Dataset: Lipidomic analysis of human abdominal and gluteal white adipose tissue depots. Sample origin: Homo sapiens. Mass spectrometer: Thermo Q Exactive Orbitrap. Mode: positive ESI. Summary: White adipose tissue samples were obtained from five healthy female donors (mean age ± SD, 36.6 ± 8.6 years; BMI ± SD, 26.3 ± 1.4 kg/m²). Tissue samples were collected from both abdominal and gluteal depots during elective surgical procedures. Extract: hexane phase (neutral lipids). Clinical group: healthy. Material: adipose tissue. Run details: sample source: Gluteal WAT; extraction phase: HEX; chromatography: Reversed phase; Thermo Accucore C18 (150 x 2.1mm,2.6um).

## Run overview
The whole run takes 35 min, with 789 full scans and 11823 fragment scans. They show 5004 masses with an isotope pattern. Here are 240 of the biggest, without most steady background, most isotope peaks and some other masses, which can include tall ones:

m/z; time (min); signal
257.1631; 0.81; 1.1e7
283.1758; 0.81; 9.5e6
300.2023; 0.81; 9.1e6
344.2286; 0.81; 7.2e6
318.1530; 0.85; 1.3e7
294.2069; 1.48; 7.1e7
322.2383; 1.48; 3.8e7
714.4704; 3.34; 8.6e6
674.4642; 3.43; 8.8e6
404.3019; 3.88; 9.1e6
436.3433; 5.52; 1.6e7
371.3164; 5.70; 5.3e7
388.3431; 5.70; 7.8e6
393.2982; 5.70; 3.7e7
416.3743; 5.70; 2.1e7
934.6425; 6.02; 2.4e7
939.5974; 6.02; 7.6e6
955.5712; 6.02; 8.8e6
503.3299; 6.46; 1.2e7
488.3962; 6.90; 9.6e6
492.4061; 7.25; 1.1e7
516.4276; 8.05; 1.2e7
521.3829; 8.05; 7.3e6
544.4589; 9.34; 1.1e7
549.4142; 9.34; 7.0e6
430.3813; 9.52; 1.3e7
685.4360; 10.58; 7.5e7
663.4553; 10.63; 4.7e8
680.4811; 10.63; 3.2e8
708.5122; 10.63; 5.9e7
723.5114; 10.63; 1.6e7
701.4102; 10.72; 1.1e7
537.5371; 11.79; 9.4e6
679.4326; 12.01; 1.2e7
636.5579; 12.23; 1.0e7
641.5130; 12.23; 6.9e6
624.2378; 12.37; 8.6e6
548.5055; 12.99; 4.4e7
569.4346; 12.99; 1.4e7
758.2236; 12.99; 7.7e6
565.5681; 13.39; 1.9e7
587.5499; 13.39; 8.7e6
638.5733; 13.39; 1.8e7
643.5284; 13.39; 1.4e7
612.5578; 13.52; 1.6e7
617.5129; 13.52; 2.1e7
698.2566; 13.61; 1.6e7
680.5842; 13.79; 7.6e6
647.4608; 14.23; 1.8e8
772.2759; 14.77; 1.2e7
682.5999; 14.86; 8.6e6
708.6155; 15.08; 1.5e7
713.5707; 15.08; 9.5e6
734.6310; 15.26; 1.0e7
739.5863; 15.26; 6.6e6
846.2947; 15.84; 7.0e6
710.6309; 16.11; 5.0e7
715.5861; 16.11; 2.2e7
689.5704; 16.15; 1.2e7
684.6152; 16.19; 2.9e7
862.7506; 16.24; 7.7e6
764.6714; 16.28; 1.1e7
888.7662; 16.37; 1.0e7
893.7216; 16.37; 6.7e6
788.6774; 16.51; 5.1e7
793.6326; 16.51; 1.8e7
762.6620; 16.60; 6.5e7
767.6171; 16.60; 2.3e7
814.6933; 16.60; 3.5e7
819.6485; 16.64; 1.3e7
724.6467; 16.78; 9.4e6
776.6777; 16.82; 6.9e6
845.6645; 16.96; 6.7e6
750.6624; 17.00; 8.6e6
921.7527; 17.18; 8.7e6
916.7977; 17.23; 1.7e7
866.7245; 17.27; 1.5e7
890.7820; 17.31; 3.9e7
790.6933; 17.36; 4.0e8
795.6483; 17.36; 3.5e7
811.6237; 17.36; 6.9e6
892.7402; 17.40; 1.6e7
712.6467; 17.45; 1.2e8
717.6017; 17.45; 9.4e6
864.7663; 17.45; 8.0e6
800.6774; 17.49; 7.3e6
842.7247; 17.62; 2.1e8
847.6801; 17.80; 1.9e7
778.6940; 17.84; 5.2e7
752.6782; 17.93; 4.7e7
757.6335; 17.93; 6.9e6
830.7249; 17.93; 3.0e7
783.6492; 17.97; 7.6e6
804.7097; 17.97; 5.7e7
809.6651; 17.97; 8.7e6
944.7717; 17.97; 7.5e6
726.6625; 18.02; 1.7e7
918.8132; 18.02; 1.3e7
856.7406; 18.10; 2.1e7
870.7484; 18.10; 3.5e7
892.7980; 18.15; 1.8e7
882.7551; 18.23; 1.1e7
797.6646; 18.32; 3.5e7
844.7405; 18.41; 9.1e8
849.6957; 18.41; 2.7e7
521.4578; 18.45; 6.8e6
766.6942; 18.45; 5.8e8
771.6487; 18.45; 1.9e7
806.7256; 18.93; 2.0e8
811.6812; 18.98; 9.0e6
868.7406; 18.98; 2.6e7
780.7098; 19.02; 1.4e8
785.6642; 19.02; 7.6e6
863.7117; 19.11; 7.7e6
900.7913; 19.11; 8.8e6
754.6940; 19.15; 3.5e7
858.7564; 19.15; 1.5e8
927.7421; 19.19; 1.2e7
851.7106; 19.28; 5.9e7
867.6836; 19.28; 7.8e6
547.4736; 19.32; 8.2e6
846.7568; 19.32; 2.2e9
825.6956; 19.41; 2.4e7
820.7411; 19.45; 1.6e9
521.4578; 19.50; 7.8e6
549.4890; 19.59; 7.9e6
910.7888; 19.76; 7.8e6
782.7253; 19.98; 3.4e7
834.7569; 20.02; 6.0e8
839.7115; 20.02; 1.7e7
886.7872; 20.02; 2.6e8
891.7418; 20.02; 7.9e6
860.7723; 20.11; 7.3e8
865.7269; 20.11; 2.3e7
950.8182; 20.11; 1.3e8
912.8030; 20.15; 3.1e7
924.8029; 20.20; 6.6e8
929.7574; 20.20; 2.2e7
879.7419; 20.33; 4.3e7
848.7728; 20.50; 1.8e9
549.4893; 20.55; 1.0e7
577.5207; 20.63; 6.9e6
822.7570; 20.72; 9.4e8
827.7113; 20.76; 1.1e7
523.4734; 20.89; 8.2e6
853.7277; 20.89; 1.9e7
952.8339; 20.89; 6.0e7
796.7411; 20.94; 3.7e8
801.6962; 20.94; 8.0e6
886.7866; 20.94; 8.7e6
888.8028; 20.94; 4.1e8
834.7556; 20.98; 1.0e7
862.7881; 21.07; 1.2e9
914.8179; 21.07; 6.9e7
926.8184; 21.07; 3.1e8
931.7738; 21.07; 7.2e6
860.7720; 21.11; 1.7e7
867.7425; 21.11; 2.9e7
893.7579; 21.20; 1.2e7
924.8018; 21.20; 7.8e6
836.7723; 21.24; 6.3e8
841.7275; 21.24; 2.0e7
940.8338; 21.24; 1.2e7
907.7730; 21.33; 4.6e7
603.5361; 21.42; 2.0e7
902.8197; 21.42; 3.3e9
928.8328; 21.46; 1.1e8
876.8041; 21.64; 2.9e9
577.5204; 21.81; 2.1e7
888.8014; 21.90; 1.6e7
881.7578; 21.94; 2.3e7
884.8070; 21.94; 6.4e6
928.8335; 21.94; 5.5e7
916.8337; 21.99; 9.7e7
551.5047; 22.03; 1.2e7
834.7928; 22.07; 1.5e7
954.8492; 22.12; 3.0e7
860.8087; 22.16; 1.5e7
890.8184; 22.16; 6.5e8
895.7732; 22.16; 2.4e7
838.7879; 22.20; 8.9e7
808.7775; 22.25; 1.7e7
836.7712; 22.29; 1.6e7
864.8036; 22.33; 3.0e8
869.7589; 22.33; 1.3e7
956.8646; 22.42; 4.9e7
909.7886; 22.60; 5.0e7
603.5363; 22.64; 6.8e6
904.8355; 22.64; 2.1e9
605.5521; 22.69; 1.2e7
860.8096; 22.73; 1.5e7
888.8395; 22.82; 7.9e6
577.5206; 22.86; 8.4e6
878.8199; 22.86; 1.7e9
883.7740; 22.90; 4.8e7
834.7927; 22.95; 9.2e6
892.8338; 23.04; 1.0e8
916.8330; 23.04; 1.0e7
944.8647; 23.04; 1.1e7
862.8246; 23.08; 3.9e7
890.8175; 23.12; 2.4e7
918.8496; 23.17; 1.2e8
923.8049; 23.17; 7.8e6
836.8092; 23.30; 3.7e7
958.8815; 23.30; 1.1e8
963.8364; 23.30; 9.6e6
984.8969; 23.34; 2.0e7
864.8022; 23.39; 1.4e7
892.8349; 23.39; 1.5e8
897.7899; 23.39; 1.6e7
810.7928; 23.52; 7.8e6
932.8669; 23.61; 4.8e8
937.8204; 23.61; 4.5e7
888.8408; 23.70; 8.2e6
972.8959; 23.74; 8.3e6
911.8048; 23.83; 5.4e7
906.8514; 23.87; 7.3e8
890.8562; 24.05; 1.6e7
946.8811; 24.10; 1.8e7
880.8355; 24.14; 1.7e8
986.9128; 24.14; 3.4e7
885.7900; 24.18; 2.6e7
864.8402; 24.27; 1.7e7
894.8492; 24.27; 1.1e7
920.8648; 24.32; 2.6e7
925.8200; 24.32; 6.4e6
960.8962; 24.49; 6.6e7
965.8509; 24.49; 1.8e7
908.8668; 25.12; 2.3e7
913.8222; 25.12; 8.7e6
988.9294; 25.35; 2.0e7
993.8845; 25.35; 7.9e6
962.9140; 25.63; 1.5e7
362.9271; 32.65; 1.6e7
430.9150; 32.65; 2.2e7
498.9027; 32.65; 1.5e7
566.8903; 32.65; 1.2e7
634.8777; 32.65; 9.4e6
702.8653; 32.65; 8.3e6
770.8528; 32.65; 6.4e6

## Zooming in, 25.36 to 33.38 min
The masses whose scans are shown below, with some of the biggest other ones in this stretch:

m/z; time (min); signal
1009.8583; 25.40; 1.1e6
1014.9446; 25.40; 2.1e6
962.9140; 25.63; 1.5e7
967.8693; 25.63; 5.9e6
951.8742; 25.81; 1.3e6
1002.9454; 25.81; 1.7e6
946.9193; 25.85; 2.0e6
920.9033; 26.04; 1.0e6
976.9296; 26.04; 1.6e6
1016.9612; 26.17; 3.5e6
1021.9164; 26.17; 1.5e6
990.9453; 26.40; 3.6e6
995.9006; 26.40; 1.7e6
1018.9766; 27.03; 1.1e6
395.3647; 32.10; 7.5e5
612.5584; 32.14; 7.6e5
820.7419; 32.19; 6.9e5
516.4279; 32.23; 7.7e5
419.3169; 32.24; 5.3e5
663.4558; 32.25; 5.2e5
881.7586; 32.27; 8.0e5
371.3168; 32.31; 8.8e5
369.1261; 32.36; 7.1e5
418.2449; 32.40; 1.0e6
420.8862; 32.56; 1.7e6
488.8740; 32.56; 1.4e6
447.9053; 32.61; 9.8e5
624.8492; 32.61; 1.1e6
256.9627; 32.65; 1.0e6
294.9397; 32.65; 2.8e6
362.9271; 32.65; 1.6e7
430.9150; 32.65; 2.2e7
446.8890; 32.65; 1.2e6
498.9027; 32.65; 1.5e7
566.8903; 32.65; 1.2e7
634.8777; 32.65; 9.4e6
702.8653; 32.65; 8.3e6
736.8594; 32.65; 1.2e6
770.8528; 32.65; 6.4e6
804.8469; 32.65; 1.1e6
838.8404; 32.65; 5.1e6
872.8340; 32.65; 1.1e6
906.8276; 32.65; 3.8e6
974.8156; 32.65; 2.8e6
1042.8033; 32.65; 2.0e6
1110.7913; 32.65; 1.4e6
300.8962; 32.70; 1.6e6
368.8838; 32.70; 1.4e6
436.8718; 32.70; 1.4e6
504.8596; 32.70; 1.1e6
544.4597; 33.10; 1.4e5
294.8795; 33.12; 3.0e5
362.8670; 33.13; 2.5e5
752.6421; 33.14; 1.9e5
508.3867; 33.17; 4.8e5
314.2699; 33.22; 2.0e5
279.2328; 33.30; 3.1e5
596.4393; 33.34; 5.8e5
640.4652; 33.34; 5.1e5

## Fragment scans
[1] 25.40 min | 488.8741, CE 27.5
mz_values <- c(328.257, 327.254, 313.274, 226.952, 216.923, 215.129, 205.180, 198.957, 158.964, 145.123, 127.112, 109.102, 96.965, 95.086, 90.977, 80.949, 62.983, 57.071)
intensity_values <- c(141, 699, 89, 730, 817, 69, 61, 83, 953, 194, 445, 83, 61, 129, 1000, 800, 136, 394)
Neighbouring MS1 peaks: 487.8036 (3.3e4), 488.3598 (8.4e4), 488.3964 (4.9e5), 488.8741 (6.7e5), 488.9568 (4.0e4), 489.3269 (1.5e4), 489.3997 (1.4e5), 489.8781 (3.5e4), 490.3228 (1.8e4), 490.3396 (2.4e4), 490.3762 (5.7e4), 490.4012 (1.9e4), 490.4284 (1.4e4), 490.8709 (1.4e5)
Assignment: Reads as inorganic or metal-containing ion.

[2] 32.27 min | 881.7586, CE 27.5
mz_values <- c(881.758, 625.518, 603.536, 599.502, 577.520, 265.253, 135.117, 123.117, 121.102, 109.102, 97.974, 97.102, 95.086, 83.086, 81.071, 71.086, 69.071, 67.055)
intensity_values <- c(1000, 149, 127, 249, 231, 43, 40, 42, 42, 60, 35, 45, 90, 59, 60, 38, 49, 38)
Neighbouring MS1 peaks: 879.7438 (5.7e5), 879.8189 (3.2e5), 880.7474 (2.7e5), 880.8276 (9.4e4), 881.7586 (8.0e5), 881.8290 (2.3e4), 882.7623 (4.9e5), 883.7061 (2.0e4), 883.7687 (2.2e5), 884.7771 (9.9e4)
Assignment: C55H102NaO6+; most likely C55H102O6 as [M+Na]+. No structure assigned. Class: Glycerolipids.
Fragment ions: 67.055: C5H7+ | 69.071: C5H9+ | 71.086: C5H11+ | 81.071: C6H9+ | 83.086: C6H11+ | 95.086: C7H11+ | 97.102: C7H13+ | 109.102: C8H13+ | 265.253: C18H33O+ | 599.502: C37H68NaO4+ | 625.518: C39H70NaO4+ | 881.758: C55H102NaO6+ (precursor)

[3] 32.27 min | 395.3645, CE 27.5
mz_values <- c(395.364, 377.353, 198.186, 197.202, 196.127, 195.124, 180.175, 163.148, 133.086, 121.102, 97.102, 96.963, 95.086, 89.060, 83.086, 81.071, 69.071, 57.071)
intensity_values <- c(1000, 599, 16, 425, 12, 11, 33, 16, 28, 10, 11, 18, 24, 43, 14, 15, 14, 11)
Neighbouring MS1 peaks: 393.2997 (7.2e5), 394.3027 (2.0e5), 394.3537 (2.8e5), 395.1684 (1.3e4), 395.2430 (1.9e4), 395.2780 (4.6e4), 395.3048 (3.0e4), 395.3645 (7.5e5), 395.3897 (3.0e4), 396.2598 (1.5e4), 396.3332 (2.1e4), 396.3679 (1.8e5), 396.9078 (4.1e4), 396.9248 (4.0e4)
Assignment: Tentative composition C24H47N2O2+.
Fragment ions: 95.086: C7H11+ | 180.175: C12H22N+ | 197.202: C12H25N2+ | 377.353: C24H45N2O+ | 395.364: C24H47N2O2+ (precursor)

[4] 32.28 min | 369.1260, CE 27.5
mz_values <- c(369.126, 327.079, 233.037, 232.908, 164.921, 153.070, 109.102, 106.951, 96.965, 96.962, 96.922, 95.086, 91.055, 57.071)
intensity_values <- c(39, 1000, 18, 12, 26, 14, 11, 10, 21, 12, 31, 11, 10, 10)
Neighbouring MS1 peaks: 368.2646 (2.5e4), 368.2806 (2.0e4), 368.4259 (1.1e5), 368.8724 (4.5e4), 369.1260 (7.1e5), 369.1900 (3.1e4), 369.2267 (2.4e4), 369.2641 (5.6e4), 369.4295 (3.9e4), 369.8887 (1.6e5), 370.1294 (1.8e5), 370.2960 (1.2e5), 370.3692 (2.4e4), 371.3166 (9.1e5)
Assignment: Composition C21H22O4P+; not identified further. Class: Organic phosphoric acids and derivatives.
Fragment ions: 327.079: C18H16O4P+ | 369.126: C21H22O4P+ (precursor)

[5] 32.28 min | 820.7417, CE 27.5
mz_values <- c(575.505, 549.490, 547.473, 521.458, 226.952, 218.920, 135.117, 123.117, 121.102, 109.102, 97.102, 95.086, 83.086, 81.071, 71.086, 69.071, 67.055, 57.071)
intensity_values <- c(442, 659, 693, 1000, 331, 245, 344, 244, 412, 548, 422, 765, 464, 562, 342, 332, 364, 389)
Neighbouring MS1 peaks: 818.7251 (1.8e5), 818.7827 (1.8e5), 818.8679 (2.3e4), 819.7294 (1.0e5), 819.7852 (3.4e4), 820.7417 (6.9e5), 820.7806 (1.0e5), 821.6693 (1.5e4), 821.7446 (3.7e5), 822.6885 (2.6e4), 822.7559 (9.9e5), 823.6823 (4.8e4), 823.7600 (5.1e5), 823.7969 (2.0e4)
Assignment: [M+NH4]+ of TG 48:2, C51H94O6 (rule-based lipid annotation).
Fragment ions: 57.071: C4H9+ | 67.055: C5H7+ | 69.071: C5H9+ | 71.086: C5H11+ | 81.071: C6H9+ | 83.086: C6H11+ | 95.086: C7H11+ | 97.102: C7H13+ | 109.102: C8H13+ | 521.458: C33H61O4+ | 547.473: C35H63O4+ | 549.490: C35H65O4+ | 575.505: C37H67O4+

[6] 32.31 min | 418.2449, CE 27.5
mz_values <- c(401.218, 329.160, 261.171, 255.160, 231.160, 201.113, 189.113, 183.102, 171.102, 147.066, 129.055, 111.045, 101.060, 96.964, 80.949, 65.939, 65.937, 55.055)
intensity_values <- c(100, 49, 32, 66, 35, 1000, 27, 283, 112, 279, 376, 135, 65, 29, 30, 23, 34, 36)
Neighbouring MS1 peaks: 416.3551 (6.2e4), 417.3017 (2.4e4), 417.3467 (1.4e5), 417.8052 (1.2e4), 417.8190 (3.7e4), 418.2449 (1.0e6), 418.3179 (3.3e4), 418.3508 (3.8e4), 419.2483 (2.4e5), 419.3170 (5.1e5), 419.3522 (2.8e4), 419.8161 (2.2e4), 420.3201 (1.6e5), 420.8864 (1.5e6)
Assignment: Composition C20H36NO8+; not identified further.
Fragment ions: 101.060: C5H9O2+ | 111.045: C6H7O2+ | 129.055: C6H9O3+ | 147.066: C6H11O4+ | 171.102: C9H15O3+ | 183.102: C10H15O3+ | 201.113: C10H17O4+ | 255.160: C14H23O4+ | 329.160: C16H25O7+ | 401.218: C20H33O8+

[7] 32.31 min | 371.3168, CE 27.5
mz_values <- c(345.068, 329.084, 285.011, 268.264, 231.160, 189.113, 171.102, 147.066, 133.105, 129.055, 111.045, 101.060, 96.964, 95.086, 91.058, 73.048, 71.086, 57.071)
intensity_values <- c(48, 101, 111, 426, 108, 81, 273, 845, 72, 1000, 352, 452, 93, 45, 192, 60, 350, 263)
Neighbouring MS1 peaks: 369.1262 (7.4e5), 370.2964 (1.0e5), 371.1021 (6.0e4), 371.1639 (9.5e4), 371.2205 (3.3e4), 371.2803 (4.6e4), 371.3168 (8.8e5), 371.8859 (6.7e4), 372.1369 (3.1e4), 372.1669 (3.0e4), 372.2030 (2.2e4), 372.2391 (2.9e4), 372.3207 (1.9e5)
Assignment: Level 3: C22H42O4 | [M+H]+ | Di(2-ethylhexyl) adipate or isomer | CCCCC(CC)COC(=O)CCCCC(=O)OCC(CC)CCCC.
Fragment ions: 57.071: C4H9+ | 71.086: C5H11+ | 101.060: C5H9O2+ | 111.045: C6H7O2+ | 129.055: C6H9O3+ | 147.066: C6H11O4+

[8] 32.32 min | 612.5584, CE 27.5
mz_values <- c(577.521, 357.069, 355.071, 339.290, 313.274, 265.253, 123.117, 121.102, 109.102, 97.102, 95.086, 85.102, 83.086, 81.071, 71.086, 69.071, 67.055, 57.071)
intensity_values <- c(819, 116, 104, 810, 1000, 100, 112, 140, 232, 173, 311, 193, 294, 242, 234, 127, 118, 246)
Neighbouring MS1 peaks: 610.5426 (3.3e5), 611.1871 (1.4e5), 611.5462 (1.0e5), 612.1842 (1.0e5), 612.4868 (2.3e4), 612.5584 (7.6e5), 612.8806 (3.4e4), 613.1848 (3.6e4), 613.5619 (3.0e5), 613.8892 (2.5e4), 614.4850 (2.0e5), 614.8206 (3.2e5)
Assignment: Lipid: DG 16:0_18:1 (C37H70O5, [M+NH4]+). Chain lengths come from the fragments; sn-positions and double-bond positions are open.
Fragment ions: 57.071: C4H9+ | 67.055: C5H7+ | 69.071: C5H9+ | 71.086: C5H11+ | 81.071: C6H9+ | 83.086: C6H11+ | 85.102: C6H13+ | 95.086: C7H11+ | 97.102: C7H13+ | 109.102: C8H13+ | 265.253: C18H33O+ | 339.290: C21H39O3+ | 577.521: C37H69O4+

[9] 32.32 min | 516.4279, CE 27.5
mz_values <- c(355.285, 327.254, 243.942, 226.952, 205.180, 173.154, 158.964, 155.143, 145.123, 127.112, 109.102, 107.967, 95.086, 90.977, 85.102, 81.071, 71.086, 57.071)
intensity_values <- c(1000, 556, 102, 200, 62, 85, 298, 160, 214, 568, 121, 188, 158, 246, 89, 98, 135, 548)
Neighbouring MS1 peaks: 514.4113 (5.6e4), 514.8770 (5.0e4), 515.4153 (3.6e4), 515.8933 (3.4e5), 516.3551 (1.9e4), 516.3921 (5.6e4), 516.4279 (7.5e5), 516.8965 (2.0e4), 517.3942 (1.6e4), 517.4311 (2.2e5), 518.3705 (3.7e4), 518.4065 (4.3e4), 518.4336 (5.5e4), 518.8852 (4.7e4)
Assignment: C29H58NO6+; most likely C29H54O6 as [M+NH4]+. No structure assigned.
Fragment ions: 57.071: C4H9+ | 71.086: C5H11+ | 81.071: C6H9+ | 85.102: C6H13+ | 95.086: C7H11+ | 109.102: C8H13+ | 127.112: C8H15O+ | 145.123: C8H17O2+ | 155.143: C10H19O+ | 173.154: C10H21O2+ | 205.180: C11H25O3+ | 355.285: C21H39O4+

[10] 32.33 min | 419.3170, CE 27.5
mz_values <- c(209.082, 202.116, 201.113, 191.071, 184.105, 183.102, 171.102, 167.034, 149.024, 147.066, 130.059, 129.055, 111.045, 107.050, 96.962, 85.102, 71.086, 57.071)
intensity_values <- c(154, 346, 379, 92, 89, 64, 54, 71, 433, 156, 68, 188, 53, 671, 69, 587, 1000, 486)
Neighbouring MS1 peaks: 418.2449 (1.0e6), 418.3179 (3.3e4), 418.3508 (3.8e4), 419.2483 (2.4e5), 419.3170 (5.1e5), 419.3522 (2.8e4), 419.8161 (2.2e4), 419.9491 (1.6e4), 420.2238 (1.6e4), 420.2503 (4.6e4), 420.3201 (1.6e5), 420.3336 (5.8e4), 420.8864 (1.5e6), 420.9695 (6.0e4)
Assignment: C26H43O4+; most likely C26H42O4 as [M+H]+. No structure assigned.
Fragment ions: 57.071: C4H9+ | 71.086: C5H11+ | 85.102: C6H13+ | 107.050: C7H7O+ | 111.045: C6H7O2+ | 129.055: C6H9O3+ | 147.066: C6H11O4+ | 149.024: C8H5O3+ | 167.034: C8H7O4+ | 171.102: C9H15O3+ | 183.102: C10H15O3+ | 191.071: C11H11O3+ | 201.113: C10H17O4+ | 209.082: C11H13O4+
Ranked candidates for C26H42O4 [M+H]+: Diisononyl phthalate, CC(C)CCCCCCOC(=O)c1ccccc1C(=O)OCCCCCCC(C)C, p=0.21 | Bis(3,5,5-trimethylhexyl) phthalate, CC(CCOC(=O)c1ccccc1C(=O)OCCC(C)CC(C)(C)C)CC(C)(C)C, p=0.07 | Dinonyl phthalate, CCCCCCCCCOC(=O)c1ccccc1C(=O)OCCCCCCCCC, p=0.05 | bis(4,6-dimethylheptyl) benzene-1,2-dicarboxylate, CC(C)CC(C)CCCOC(=O)c1ccccc1C(=O)OCCCC(C)CC(C)C, p=0.03 | not listed, p=0.64

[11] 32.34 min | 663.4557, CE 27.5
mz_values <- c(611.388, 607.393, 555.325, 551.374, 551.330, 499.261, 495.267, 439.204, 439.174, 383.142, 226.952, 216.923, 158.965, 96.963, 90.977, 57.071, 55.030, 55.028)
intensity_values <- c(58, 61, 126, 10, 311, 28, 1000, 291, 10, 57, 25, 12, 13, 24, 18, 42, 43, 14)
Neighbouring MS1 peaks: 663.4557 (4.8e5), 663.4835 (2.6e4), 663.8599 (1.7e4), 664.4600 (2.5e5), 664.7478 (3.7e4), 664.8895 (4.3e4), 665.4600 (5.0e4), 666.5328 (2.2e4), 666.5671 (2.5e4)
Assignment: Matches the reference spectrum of Tris(2,4-di-tert-butylphenyl)phosphate. Formula C42H63O4P, ion [M+H]+, structure CC(C)(C)c1ccc(OP(=O)(Oc2ccc(C(C)(C)C)cc2C(C)(C)C)Oc2ccc(C(C)(C)C)cc2C(C)(C)C)c(C(C)(C)C)c1.
Fragment ions: 383.142: C22H24O4P+ | 439.204: C26H32O4P+ | 495.267: C30H40O4P+ | 551.330: C34H48O4P+ | 607.393: C38H56O4P+

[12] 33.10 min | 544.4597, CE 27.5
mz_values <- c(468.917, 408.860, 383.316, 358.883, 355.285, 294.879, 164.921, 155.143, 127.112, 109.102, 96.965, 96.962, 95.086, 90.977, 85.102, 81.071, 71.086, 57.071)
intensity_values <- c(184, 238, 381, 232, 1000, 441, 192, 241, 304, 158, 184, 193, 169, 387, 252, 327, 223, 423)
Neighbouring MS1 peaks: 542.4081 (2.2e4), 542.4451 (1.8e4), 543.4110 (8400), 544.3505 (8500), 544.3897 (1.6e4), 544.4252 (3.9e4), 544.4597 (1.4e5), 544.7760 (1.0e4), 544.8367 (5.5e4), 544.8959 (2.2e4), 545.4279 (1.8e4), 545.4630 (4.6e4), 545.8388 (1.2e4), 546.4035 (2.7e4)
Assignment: C31H62NO6+; most likely C31H58O6 as [M+NH4]+. No structure assigned.
Fragment ions: 57.071: C4H9+ | 71.086: C5H11+ | 81.071: C6H9+ | 85.102: C6H13+ | 95.086: C7H11+ | 109.102: C8H13+ | 127.112: C8H15O+ | 155.143: C10H19O+ | 355.285: C21H39O4+

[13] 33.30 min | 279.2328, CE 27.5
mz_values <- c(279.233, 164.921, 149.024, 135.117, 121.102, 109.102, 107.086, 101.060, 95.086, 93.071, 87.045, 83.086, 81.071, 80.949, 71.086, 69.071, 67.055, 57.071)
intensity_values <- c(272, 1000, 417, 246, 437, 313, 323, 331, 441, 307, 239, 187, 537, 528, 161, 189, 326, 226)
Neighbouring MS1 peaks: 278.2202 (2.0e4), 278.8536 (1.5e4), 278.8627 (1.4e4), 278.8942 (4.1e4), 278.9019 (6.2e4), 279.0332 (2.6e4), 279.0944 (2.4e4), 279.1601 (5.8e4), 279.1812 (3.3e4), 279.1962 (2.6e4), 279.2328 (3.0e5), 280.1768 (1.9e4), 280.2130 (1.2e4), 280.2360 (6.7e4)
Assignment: Tentative composition C18H31O2+. The spectrum may be mixed.
Fragment ions: 57.071: C4H9+ | 67.055: C5H7+ | 69.071: C5H9+ | 71.086: C5H11+ | 81.071: C6H9+ | 83.086: C6H11+ | 87.045: C4H7O2+ | 93.071: C7H9+ | 95.086: C7H11+ | 101.060: C5H9O2+ | 107.086: C8H11+ | 109.102: C8H13+ | 279.233: C18H31O2+ (precursor)

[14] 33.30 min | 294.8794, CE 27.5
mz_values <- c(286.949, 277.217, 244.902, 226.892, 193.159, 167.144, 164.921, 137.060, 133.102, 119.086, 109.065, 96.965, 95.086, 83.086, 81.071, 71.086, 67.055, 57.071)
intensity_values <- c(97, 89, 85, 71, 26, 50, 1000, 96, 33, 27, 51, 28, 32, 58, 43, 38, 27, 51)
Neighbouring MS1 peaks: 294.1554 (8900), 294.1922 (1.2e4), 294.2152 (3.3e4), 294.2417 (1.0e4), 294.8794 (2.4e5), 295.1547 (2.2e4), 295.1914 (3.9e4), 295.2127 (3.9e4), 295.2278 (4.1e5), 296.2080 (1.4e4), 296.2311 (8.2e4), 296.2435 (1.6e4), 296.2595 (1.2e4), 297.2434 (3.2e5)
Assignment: Small ions: 83.086 C6H11+. The spectrum may be mixed.

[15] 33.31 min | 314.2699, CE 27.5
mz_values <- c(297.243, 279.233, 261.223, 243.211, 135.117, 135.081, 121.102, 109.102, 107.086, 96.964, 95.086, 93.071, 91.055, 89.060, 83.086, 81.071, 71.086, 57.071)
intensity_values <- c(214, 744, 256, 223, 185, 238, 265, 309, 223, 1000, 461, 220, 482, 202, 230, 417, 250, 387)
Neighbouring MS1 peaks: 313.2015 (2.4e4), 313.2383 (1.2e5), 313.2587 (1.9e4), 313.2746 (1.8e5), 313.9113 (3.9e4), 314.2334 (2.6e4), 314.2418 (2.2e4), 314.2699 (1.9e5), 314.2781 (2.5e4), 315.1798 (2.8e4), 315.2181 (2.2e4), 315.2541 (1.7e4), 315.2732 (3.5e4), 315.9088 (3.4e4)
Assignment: C18H36NO3+; most likely C18H32O3 as [M+NH4]+. No structure assigned. The spectrum may be mixed.
Fragment ions: 57.071: C4H9+ | 71.086: C5H11+ | 81.071: C6H9+ | 83.086: C6H11+ | 91.055: C7H7+ | 93.071: C7H9+ | 95.086: C7H11+ | 107.086: C8H11+ | 109.102: C8H13+ | 135.081: C9H11O+ | 243.211: C18H27+ | 261.223: C18H29O+ | 279.233: C18H31O2+ | 297.243: C18H33O3+

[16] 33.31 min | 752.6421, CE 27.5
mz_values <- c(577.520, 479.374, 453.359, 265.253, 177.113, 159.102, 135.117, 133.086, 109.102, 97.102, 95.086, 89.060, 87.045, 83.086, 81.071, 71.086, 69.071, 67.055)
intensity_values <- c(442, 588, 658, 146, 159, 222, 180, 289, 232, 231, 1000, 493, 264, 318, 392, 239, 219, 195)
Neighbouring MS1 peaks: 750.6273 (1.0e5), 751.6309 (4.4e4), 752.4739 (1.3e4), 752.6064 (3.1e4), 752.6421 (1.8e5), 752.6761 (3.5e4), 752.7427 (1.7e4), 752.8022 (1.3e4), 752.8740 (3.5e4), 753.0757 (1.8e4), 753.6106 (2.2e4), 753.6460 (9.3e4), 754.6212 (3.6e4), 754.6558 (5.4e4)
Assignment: Tentative composition C45H86NO7+.
Fragment ions: 67.055: C5H7+ | 69.071: C5H9+ | 71.086: C5H11+ | 81.071: C6H9+ | 83.086: C6H11+ | 87.045: C4H7O2+ | 95.086: C7H11+ | 97.102: C7H13+ | 109.102: C8H13+ | 159.102: C8H15O3+ | 265.253: C18H33O+ | 453.359: C27H49O5+ | 479.374: C29H51O5+ | 577.520: C37H69O4+

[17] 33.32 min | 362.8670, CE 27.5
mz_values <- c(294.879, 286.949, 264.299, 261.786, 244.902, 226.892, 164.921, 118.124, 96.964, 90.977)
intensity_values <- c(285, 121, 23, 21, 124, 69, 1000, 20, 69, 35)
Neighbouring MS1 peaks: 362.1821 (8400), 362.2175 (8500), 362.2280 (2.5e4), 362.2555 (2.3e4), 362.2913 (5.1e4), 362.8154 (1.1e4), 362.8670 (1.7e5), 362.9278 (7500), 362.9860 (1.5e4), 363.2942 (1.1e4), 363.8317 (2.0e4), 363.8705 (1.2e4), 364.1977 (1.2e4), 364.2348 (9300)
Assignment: Reads as inorganic or metal-containing ion.

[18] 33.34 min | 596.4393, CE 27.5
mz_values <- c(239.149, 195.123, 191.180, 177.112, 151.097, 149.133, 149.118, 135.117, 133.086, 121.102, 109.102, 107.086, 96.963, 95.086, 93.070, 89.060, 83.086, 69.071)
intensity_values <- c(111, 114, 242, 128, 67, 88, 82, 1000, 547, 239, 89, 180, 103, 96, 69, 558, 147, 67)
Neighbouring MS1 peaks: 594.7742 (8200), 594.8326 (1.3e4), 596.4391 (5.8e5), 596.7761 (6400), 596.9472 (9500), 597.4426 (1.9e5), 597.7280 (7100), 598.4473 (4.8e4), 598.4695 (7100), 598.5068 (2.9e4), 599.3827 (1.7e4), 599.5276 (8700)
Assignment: Tentative composition C30H62NO10+.
Fragment ions: 69.071: C5H9+ | 83.086: C6H11+ | 89.060: C4H9O2+ | 93.070: C7H9+ | 95.086: C7H11+ | 107.086: C8H11+ | 109.102: C8H13+ | 133.086: C6H13O3+ | 151.097: C6H15O4+ | 177.112: C8H17O4+ | 191.180: C14H23+ | 195.123: C8H19O5+

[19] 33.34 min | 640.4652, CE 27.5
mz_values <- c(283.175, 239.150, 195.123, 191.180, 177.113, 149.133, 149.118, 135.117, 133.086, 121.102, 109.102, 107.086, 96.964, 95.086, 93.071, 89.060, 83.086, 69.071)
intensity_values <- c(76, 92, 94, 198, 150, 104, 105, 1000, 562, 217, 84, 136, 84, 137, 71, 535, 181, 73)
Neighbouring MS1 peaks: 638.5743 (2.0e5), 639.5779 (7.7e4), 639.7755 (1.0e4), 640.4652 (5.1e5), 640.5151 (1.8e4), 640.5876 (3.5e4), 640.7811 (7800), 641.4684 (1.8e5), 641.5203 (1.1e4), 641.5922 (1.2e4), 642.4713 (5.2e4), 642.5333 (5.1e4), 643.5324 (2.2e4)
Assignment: Tentative composition C32H66NO11+. This spectrum alone may not be enough to confirm it.
Fragment ions: 69.071: C5H9+ | 83.086: C6H11+ | 89.060: C4H9O2+ | 93.071: C7H9+ | 95.086: C7H11+ | 107.086: C8H11+ | 109.102: C8H13+ | 133.086: C6H13O3+ | 177.113: C8H17O4+ | 191.180: C14H23+ | 195.123: C8H19O5+ | 239.150: C10H23O6+

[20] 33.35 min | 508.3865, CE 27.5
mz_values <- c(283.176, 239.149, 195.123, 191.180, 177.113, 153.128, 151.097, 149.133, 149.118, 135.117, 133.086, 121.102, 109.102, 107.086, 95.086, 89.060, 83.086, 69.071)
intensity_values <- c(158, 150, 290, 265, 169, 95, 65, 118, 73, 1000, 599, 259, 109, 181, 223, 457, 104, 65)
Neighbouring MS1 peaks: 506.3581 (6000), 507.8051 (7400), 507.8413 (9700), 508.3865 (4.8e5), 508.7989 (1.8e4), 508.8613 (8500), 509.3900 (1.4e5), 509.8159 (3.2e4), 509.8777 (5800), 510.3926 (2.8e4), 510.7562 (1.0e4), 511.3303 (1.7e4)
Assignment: C26H54NO8+; most likely C26H50O8 as [M+NH4]+. No structure assigned.
Fragment ions: 69.071: C5H9+ | 83.086: C6H11+ | 89.060: C4H9O2+ | 95.086: C7H11+ | 107.086: C8H11+ | 109.102: C8H13+ | 133.086: C6H13O3+ | 151.097: C6H15O4+ | 153.128: C10H17O+ | 177.113: C8H17O4+ | 191.180: C14H23+ | 195.123: C8H19O5+ | 283.176: C12H27O7+

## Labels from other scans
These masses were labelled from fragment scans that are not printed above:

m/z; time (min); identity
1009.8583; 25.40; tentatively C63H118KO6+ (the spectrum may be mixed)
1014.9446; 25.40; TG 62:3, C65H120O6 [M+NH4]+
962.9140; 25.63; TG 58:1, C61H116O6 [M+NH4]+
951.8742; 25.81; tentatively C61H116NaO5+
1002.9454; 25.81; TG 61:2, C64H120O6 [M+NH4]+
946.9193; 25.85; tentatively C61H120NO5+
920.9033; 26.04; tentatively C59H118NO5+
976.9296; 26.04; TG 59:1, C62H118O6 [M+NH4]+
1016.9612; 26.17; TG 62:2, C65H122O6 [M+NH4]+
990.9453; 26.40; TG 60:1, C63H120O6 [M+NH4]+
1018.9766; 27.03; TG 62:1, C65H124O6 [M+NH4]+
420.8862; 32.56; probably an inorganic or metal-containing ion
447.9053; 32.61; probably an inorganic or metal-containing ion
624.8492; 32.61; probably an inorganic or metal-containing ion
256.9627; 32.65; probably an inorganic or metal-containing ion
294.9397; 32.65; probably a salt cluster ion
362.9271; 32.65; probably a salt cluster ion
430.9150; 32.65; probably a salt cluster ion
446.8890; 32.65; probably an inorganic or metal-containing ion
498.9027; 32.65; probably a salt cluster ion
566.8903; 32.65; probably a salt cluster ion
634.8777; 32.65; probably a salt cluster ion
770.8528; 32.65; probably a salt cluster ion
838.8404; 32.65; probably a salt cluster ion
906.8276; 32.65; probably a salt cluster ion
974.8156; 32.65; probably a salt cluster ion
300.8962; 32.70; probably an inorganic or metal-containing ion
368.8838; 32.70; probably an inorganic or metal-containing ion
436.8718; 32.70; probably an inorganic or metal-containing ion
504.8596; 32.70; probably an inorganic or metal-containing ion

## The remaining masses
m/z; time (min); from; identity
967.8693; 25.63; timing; probably [M+Na]+ of the molecule that gives 962.9140 (TG 58:1)
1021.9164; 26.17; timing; probably [M+Na]+ of the molecule that gives 1016.9612 (TG 62:2)
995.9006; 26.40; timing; probably [M+Na]+ of the molecule that gives 990.9453 (TG 60:1)
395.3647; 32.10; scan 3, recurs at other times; tentatively C24H47N2O2+ (perhaps background, or a peak's tail)
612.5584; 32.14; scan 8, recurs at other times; DG 16:0_18:1, C37H70O5 [M+NH4]+ (perhaps background, or a peak's tail)
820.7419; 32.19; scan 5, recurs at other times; TG 48:2, C51H94O6 [M+NH4]+ (perhaps background, or a peak's tail)
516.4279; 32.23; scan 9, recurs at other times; probably C29H54O6 [M+NH4]+ (perhaps background, or a peak's tail)
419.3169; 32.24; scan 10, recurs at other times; probably C26H42O4 [M+H]+ (perhaps background, or a peak's tail)
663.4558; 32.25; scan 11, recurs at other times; putatively Tris(2,4-di-tert-butylphenyl)phosphate, C42H63O4P [M+H]+, usually a lab contaminant (perhaps background, or a peak's tail)
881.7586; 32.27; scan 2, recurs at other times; probably C55H102O6 [M+Na]+ (perhaps background, or a peak's tail)
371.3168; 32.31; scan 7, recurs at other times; tentatively Di(2-ethylhexyl) adipate or an isomer, C22H42O4 [M+H]+, usually a lab contaminant (perhaps background, or a peak's tail)
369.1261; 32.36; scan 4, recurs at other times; C21H22O4P+ (perhaps background, or a peak's tail)
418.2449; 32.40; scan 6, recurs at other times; C20H36NO8+ (perhaps background, or a peak's tail)
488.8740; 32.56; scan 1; probably an inorganic or metal-containing ion
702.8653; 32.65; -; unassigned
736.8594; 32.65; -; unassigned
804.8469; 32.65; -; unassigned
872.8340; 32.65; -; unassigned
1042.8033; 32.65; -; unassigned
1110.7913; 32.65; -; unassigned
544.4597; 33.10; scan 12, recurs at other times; probably C31H58O6 [M+NH4]+ (perhaps background, or a peak's tail)
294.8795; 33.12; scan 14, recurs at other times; unassigned (perhaps background, or a peak's tail)
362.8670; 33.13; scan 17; probably an inorganic or metal-containing ion
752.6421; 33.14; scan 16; tentatively C45H86NO7+
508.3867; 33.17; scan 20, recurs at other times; probably C26H50O8 [M+NH4]+ (perhaps background, or a peak's tail)
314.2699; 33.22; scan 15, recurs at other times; probably C18H32O3 [M+NH4]+ (the spectrum may be mixed) (perhaps background, or a peak's tail)
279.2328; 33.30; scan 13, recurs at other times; tentatively C18H31O2+ (the spectrum may be mixed) (perhaps background, or a peak's tail)
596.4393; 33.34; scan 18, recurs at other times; tentatively C30H62NO10+ (perhaps background, or a peak's tail)
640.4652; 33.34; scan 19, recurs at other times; tentatively C32H66NO11+ (perhaps background, or a peak's tail)

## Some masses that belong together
- At 25.63 min, 2 masses probably come from one molecule, TG 58:1 (C61H116O6): 962.9140 [M+NH4]+ and 967.8693 [M+Na]+.
- At 26.17 min, 2 masses probably come from one molecule, TG 62:2 (C65H122O6): 1016.9612 [M+NH4]+ and 1021.9164 [M+Na]+.
- At 26.40 min, 2 masses probably come from one molecule, TG 60:1 (C63H120O6): 990.9453 [M+NH4]+ and 995.9006 [M+Na]+.